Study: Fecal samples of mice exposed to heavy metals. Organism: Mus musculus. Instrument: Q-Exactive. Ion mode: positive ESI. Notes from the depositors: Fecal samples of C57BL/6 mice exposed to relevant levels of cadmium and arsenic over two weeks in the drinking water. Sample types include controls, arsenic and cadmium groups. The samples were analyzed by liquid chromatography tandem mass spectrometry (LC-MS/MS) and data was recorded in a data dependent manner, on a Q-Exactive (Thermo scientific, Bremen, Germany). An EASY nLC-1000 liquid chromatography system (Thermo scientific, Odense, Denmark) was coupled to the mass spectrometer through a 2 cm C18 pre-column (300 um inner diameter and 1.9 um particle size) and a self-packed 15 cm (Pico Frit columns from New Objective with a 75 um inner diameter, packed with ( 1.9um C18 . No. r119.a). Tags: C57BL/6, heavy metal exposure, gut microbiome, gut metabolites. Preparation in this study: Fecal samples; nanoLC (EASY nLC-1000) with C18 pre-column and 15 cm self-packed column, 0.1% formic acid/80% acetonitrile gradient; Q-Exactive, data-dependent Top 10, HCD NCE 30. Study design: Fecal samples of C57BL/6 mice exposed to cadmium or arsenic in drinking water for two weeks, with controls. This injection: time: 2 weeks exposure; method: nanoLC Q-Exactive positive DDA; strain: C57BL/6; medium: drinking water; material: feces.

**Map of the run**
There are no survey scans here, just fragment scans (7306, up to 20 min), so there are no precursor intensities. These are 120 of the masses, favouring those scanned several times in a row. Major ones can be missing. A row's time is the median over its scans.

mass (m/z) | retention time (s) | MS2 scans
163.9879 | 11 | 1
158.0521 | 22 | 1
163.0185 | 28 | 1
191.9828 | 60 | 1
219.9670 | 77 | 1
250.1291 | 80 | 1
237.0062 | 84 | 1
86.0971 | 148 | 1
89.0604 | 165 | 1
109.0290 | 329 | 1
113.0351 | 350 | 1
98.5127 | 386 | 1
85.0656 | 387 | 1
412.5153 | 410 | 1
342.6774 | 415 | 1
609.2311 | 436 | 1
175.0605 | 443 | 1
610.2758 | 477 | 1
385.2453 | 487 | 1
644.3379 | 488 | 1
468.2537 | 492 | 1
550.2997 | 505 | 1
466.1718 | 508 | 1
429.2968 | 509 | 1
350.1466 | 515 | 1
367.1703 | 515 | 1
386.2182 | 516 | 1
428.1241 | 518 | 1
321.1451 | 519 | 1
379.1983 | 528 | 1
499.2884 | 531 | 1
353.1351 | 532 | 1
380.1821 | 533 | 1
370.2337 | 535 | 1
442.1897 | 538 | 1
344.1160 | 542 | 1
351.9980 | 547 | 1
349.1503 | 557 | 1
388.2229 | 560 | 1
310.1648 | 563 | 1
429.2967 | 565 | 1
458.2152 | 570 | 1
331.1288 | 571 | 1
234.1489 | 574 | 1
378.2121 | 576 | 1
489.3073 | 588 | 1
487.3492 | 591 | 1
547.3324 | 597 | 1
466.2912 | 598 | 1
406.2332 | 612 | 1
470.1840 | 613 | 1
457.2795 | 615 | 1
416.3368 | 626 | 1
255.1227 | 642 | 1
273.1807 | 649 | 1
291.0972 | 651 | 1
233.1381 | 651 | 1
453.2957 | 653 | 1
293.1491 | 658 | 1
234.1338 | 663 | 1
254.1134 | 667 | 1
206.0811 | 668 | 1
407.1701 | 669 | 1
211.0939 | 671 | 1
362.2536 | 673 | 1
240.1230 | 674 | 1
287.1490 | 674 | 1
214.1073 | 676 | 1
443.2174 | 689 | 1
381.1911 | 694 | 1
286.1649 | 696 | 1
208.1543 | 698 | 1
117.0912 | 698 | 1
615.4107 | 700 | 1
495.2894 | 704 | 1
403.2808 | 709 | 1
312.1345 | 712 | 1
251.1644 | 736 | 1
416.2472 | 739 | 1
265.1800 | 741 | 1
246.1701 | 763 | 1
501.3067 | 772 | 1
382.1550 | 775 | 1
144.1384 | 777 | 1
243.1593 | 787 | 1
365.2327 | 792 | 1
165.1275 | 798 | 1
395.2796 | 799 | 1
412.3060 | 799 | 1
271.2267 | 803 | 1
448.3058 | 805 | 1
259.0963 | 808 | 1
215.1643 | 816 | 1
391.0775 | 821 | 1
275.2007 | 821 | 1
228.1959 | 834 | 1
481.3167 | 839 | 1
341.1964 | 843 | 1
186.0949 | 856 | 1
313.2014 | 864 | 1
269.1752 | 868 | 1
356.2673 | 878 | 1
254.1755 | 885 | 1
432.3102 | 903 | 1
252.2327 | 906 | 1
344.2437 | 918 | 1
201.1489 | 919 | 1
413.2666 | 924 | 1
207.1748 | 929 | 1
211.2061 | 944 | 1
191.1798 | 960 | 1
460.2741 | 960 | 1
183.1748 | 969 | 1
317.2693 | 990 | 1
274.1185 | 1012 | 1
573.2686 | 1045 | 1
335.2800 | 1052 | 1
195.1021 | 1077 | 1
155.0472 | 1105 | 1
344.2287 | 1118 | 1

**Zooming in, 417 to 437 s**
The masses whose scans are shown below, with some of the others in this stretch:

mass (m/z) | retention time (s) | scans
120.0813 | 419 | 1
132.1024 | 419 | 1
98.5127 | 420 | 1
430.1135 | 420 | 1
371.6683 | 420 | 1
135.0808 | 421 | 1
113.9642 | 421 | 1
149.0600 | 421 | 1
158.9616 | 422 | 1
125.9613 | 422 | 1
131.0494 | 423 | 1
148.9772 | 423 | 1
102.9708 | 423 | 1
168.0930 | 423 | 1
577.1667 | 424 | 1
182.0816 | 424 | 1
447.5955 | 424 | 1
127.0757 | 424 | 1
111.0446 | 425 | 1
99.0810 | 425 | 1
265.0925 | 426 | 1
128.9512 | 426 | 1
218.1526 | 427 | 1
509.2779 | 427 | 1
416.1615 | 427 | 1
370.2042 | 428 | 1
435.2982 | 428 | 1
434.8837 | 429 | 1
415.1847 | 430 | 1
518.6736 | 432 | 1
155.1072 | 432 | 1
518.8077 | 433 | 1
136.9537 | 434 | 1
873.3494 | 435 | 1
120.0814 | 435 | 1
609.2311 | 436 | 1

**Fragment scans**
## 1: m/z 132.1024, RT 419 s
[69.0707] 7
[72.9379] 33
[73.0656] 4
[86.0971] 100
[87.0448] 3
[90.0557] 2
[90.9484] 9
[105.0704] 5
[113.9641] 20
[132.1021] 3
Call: C6H14NO2+; most likely C6H13NO2 as [M+H]+. No structure assigned. Estimated probability 0.99. Likely class: Carboxylic acids and derivatives.
Structure candidates for C6H13NO2 [M+H]+, most likely first: Leucine, CC(C)CC(N)C(=O)O (25%); Isoleucine, CCC(C)C(N)C(=O)O (11%); Norleucine, CCCCC(N)C(=O)O (3%); something else (61%)
Annotated peaks: 69.0707: C5H9+ (CH5NO2 lost); 73.0656: C4H9O+ (C2H5NO lost); 86.0971: C5H12N+ (CH2O2 lost); 132.1021: precursor

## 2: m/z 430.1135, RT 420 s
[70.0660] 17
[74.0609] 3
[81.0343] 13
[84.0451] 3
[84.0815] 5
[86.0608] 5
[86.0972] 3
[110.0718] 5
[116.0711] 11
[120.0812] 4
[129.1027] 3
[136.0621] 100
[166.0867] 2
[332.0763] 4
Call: Ion formula probably C15H21N5O8P+. Estimated probability 0.70.
Annotated peaks: 70.0660: C4H8N+; 81.0343: C5H5O+; 84.0815: C5H10N+; 86.0608: C4H8NO+; 110.0718: C5H8N3+; 116.0711: C5H10NO2+; 136.0621: C5H6N5+; 332.0763: C10H15N5O6P+ (C5H6O2 lost)

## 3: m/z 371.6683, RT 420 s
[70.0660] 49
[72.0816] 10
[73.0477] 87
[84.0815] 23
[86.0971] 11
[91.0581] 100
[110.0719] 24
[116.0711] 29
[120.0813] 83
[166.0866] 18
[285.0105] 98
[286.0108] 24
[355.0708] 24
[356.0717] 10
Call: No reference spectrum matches. Formula: undetermined. By mass alone: 120.0813 C8H10N+, 116.0711 C5H10NO2+, 86.0971 C5H12N+, 84.0815 C5H10N+, 72.0816 C4H10N+, 70.0660 C4H8N+. Possible markers: 120.0813 (phenylalanine immonium), 84.0815 (lysine or pipecolate immonium), 70.0660 (proline immonium).

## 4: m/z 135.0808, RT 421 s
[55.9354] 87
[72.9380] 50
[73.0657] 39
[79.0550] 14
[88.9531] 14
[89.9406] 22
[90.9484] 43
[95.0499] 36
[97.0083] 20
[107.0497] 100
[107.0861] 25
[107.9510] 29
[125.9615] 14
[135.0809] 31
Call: Composition C9H11O+; not identified further. A better scan would help confirm this. Some main peaks are unassigned, so the spectrum may be mixed.

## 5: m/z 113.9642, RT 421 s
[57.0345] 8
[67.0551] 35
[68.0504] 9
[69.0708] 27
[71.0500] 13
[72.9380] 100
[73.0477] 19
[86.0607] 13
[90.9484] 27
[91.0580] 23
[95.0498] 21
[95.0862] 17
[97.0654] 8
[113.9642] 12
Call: Likely iron adduct ion: FeC2H4NO+. Estimated probability 0.97.

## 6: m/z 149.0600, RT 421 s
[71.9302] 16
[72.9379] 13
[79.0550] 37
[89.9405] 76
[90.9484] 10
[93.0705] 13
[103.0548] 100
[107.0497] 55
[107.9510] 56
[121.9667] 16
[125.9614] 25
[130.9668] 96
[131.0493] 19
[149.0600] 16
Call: C9H9O2+; most likely C9H8O2 as [M+H]+. No structure assigned.

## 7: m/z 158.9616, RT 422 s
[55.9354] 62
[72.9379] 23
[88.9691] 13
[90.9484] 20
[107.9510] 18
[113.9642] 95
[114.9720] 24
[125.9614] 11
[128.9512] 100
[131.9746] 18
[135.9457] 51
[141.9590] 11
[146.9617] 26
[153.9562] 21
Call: Reads as salt cluster ion. Estimated probability 0.80.

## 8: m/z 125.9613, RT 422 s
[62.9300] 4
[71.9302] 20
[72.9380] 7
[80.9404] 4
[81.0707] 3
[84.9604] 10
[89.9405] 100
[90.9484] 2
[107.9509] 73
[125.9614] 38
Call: Reads as inorganic or metal-containing ion. Estimated probability 0.80.

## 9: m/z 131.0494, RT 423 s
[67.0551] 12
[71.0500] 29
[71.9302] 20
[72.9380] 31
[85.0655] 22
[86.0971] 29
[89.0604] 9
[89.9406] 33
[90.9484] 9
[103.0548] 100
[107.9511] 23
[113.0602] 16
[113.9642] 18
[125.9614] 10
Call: Elutes with scan 6, and the two masses fit one molecule, C9H8O2, as [M+H]+ there and [M+H-H2O]+ here. Without that clue: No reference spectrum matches. Formula: undetermined. Losses from the precursor: CO to 103.0548. By mass alone: 103.0548 C8H7+, 67.0551 C5H7+.

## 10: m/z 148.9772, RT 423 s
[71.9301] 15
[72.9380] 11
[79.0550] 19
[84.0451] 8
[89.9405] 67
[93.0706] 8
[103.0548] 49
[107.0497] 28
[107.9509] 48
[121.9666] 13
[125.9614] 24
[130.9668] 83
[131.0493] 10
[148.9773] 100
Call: Likely iron adduct ion: FeC2H7NO3+. Estimated probability 0.97.

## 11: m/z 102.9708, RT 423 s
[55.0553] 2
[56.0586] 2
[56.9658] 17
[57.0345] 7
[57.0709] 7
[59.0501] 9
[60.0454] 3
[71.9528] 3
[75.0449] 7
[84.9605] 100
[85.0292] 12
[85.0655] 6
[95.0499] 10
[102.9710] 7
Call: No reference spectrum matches. Formula: undetermined. Losses from the precursor: H2O to 84.9605, CH2O2 to 56.9658.

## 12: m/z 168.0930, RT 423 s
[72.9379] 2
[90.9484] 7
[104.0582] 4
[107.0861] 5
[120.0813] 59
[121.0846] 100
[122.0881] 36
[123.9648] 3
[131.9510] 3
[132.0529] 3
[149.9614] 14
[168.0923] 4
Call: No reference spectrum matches. Formula: undetermined. By mass alone: 107.0861 C8H11+.

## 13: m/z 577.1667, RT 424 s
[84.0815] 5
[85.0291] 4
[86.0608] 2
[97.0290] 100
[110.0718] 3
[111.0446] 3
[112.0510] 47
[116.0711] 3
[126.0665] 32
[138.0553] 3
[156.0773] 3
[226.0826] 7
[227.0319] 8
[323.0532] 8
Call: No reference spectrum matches. Tentative formulas, best first: C18H35N4O13P2+ 0.17. By mass alone: 126.0665 C5H8N3O+, 97.0290 C5H5O2+, 84.0815 C5H10N+.

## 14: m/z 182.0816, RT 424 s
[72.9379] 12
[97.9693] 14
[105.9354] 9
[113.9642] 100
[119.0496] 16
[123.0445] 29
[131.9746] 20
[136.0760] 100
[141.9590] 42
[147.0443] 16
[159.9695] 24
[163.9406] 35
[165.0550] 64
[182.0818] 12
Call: Composition C9H12NO3+; not identified further.

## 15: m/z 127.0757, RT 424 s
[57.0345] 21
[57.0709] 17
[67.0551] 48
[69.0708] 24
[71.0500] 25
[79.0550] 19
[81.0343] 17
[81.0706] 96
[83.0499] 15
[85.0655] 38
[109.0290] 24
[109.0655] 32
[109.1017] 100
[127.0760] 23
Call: C7H11O2+; most likely C7H10O2 as [M+H]+. No structure assigned. Estimated probability 0.89.
Annotated peaks: 57.0345: C3H5O+ (C4H6O lost); 57.0709: C4H9+ (C3H2O2 lost); 67.0551: C5H7+ (C2H4O2 lost); 69.0708: C5H9+ (C2H2O2 lost); 71.0500: C4H7O+ (C3H4O lost); 79.0550: C6H7+ (CH4O2 lost); 81.0343: C5H5O+ (C2H6O lost); 81.0706: C6H9+ (CH2O2 lost); 83.0499: C5H7O+ (C2H4O lost); 85.0655: C5H9O+ (C2H2O lost); 109.0655: C7H9O+ (H2O lost); 127.0760: precursor

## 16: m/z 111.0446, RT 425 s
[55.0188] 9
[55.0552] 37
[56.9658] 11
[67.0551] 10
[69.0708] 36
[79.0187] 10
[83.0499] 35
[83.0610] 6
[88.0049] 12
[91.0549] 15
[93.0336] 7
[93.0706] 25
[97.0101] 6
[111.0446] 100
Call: C6H7O2+; most likely C6H6O2 as [M+H]+. No structure assigned.

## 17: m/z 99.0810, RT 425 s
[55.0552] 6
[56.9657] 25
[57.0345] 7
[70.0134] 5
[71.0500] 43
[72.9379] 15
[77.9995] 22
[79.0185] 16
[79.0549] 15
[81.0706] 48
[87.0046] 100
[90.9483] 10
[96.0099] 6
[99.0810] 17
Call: Composition C6H11O+; not identified further. Some main peaks are unassigned, so the spectrum may be mixed.

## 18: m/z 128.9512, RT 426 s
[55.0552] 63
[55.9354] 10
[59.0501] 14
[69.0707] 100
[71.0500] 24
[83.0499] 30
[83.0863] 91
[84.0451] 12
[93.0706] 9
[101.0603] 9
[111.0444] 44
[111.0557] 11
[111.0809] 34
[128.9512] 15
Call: Ion formula probably C2H3Cl2O2+. The call may need more than this one scan. Some main peaks are unassigned, so the spectrum may be mixed.

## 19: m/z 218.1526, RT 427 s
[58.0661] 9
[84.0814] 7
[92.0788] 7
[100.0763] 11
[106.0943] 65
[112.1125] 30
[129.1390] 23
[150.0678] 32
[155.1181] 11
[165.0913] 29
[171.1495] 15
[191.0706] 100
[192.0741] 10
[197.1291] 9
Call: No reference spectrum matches. Formula: undetermined. By mass alone: 112.1125 C7H14N+, 100.0763 C5H10NO+, 84.0814 C5H10N+, 58.0661 C3H8N+.

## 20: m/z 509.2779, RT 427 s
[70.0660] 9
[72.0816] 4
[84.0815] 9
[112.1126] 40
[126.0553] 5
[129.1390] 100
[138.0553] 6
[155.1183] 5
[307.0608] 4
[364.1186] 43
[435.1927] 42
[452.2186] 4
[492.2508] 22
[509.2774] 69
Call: C28H37N4O5+; most likely C28H36N4O5 as [M+H]+. No structure assigned. Estimated probability 0.96.
Annotated peaks: 70.0660: C4H8N+; 72.0816: C4H10N+; 84.0815: C5H10N+; 112.1126: C7H14N+; 126.0553: C6H8NO2+; 129.1390: C7H17N2+; 138.0553: C7H8NO2+; 155.1183: C8H15N2O+; 364.1186: C21H18NO5+; 435.1927: C25H27N2O5+ (C3H10N2 lost); 492.2508: C28H34N3O5+ (NH3 lost); 509.2774: precursor

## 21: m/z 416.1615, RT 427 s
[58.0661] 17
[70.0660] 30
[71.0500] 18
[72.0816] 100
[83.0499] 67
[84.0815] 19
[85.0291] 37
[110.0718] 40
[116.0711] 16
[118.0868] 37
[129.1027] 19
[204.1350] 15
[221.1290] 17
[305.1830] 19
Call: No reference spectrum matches. Tentative formulas, best first: C24H22N3O4+ 0.33. By mass alone: 118.0868 C5H12NO2+, 116.0711 C5H10NO2+, 85.0291 C4H5O2+, 84.0815 C5H10N+, 83.0499 C5H7O+, 72.0816 C4H10N+, 71.0500 C4H7O+, 70.0660 C4H8N+, 58.0661 C3H8N+. Possible markers: 84.0815 (lysine or pipecolate immonium), 70.0660 (proline immonium).

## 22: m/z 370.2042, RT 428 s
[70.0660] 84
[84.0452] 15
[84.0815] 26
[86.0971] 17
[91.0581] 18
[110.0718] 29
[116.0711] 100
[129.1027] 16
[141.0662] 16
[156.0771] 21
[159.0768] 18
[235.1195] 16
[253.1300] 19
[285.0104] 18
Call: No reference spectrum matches. Formula: undetermined. By mass alone: 159.0768 C6H11N2O3+, 156.0771 C6H10N3O2+, 141.0662 C6H9N2O2+, 116.0711 C5H10NO2+, 86.0971 C5H12N+, 84.0815 C5H10N+, 84.0452 C4H6NO+, 70.0660 C4H8N+. Possible markers: 86.0971 (leucine or isoleucine immonium), 84.0815 (lysine or pipecolate immonium), 84.0452 (glutamate or glutamine fragment).

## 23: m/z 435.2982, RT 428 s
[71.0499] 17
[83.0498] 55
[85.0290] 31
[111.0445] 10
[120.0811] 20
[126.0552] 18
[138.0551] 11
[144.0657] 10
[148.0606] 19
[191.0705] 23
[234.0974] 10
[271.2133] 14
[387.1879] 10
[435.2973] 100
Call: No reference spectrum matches. Tentative formulas, best first: C23H39N4O4+ 0.61. The first would be C23H38N4O4 as [M+H]+. Under C23H39N4O4+: peaks explained: 271.2133 C13H27N4O2+, 191.0705 C11H11O3+, 148.0606 C5H10NO4+, 144.0657 C6H10NO3+, 138.0551 C7H8NO2+, 126.0552 C6H8NO2+, 120.0811 C8H10N+, 111.0445 C6H7O2+, 85.0290 C4H5O2+, 83.0498 C5H7O+, 71.0499 C4H7O+.

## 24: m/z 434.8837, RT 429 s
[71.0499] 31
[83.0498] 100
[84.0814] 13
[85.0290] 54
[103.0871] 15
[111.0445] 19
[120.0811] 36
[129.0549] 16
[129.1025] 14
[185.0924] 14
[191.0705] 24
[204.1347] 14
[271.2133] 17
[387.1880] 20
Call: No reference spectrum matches. Formula: undetermined. By mass alone: 120.0811 C8H10N+, 103.0871 C4H11N2O+, 85.0290 C4H5O2+, 84.0814 C5H10N+, 83.0498 C5H7O+, 71.0499 C4H7O+. Possible markers: 120.0811 (phenylalanine immonium).

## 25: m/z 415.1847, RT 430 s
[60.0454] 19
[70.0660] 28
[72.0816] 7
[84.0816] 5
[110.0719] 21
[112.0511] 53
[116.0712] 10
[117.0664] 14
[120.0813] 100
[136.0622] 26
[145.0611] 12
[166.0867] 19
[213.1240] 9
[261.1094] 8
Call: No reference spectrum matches. Tentative formulas, best first: C18H23N8O4+ 0.11. By mass alone: 145.0611 C5H9N2O3+, 120.0813 C8H10N+, 117.0664 C4H9N2O2+, 116.0712 C5H10NO2+, 84.0816 C5H10N+, 72.0816 C4H10N+, 70.0660 C4H8N+, 60.0454 C2H6NO+. Possible markers: 120.0813 (phenylalanine immonium), 70.0660 (proline immonium).

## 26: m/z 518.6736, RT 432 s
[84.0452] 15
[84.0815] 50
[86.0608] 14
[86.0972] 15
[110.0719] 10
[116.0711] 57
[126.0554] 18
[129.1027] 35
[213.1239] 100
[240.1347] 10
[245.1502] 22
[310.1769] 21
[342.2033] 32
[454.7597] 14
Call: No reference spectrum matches. Formula: undetermined. By mass alone: 116.0711 C5H10NO2+, 86.0972 C5H12N+, 86.0608 C4H8NO+, 84.0815 C5H10N+, 84.0452 C4H6NO+. Possible markers: 86.0972 (leucine or isoleucine immonium), 84.0815 (lysine or pipecolate immonium), 84.0452 (glutamate or glutamine fragment).

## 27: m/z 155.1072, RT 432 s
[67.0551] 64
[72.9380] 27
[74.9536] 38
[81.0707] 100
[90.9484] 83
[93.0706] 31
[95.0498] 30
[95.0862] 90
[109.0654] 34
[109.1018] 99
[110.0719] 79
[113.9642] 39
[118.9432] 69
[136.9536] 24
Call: C9H15O2+; most likely C9H14O2 as [M+H]+. No structure assigned. Estimated probability 0.87.
Annotated peaks: 67.0551: C5H7+ (C4H8O2 lost); 81.0707: C6H9+ (C3H6O2 lost); 93.0706: C7H9+ (C2H6O2 lost); 95.0498: C6H7O+ (C3H8O lost); 95.0862: C7H11+ (C2H4O2 lost); 109.0654: C7H9O+ (C2H6O lost); 109.1018: C8H13+ (CH2O2 lost)

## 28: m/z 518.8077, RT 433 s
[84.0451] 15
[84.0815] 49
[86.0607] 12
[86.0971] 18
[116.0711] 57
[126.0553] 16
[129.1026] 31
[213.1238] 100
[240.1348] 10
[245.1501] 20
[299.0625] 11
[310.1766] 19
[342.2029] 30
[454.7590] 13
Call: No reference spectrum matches. Formula: undetermined. By mass alone: 116.0711 C5H10NO2+, 86.0971 C5H12N+, 86.0607 C4H8NO+, 84.0815 C5H10N+, 84.0451 C4H6NO+. Possible markers: 86.0971 (leucine or isoleucine immonium), 84.0815 (lysine or pipecolate immonium).

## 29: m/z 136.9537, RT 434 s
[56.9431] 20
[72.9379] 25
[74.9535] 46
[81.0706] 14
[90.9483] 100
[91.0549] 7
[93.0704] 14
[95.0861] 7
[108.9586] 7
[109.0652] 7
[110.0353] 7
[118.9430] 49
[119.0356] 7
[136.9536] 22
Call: Reads as inorganic or metal-containing ion. Estimated probability 0.80.

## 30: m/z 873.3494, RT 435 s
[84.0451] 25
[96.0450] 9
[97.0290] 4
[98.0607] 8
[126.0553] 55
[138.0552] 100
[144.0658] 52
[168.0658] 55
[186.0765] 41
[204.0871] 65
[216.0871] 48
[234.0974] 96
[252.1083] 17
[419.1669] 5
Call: Ion formula probably C34H57N4O22+. Estimated probability 0.75. Likely class: Organooxygen compounds.
Annotated peaks: 84.0451: C4H6NO+; 96.0450: C5H6NO+; 98.0607: C5H8NO+; 126.0553: C6H8NO2+; 138.0552: C7H8NO2+; 144.0658: C6H10NO3+; 168.0658: C8H10NO3+; 186.0765: C8H12NO4+; 204.0871: C8H14NO5+; 216.0871: C9H14NO5+; 234.0974: C9H16NO6+; 252.1083: C9H18NO7+

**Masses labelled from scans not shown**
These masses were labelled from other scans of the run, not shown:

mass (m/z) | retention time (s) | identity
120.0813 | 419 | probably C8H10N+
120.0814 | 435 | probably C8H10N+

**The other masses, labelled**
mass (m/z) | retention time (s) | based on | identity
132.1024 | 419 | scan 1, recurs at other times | probably C6H13NO2 [M+H]+ (perhaps background, or a peak's tail)
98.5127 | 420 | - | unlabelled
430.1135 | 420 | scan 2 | tentatively C15H21N5O8P+
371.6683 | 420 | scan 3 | unlabelled
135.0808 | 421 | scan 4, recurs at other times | probably C9H11O+ (the spectrum may be mixed) (perhaps background, or a peak's tail)
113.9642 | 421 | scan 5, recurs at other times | probably an iron adduct ion (perhaps background, or a peak's tail)
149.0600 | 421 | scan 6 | probably C9H8O2 [M+H]+
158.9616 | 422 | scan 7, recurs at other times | probably a salt cluster ion (perhaps background, or a peak's tail)
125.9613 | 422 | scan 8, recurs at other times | probably an inorganic or metal-containing ion (perhaps background, or a peak's tail)
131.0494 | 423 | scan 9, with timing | probably [M+H-H2O]+ of the molecule that gives 149.0600 (C9H8O2)
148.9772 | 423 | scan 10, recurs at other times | probably an iron adduct ion (perhaps background, or a peak's tail)
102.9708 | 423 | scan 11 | unlabelled
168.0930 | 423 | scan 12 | unlabelled
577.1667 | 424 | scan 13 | unlabelled
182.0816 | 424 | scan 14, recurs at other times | probably C9H12NO3+ (perhaps background, or a peak's tail)
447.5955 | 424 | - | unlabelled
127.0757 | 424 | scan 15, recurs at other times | probably C7H10O2 [M+H]+ (perhaps background, or a peak's tail)
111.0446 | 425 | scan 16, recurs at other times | probably C6H6O2 [M+H]+ (perhaps background, or a peak's tail)
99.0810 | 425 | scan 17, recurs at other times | probably C6H11O+ (the spectrum may be mixed) (perhaps background, or a peak's tail)
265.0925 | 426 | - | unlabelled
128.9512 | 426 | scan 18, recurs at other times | tentatively C2H3Cl2O2+ (the spectrum may be mixed) (perhaps background, or a peak's tail)
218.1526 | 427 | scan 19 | unlabelled
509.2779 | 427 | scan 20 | probably C28H36N4O5 [M+H]+
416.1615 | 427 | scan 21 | unlabelled
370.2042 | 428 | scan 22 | unlabelled
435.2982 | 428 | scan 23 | unlabelled
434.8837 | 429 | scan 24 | unlabelled
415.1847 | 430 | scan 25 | unlabelled
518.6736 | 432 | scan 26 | unlabelled
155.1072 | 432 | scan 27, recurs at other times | probably C9H14O2 [M+H]+ (perhaps background, or a peak's tail)
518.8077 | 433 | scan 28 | unlabelled
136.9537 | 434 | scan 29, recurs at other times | probably an inorganic or metal-containing ion (perhaps background, or a peak's tail)
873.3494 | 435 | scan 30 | tentatively C34H57N4O22+
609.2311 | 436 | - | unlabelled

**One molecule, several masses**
- At 421 s, 2 masses probably come from one molecule, C9H8O2: 149.0600 [M+H]+ and 131.0494 [M+H-H2O]+.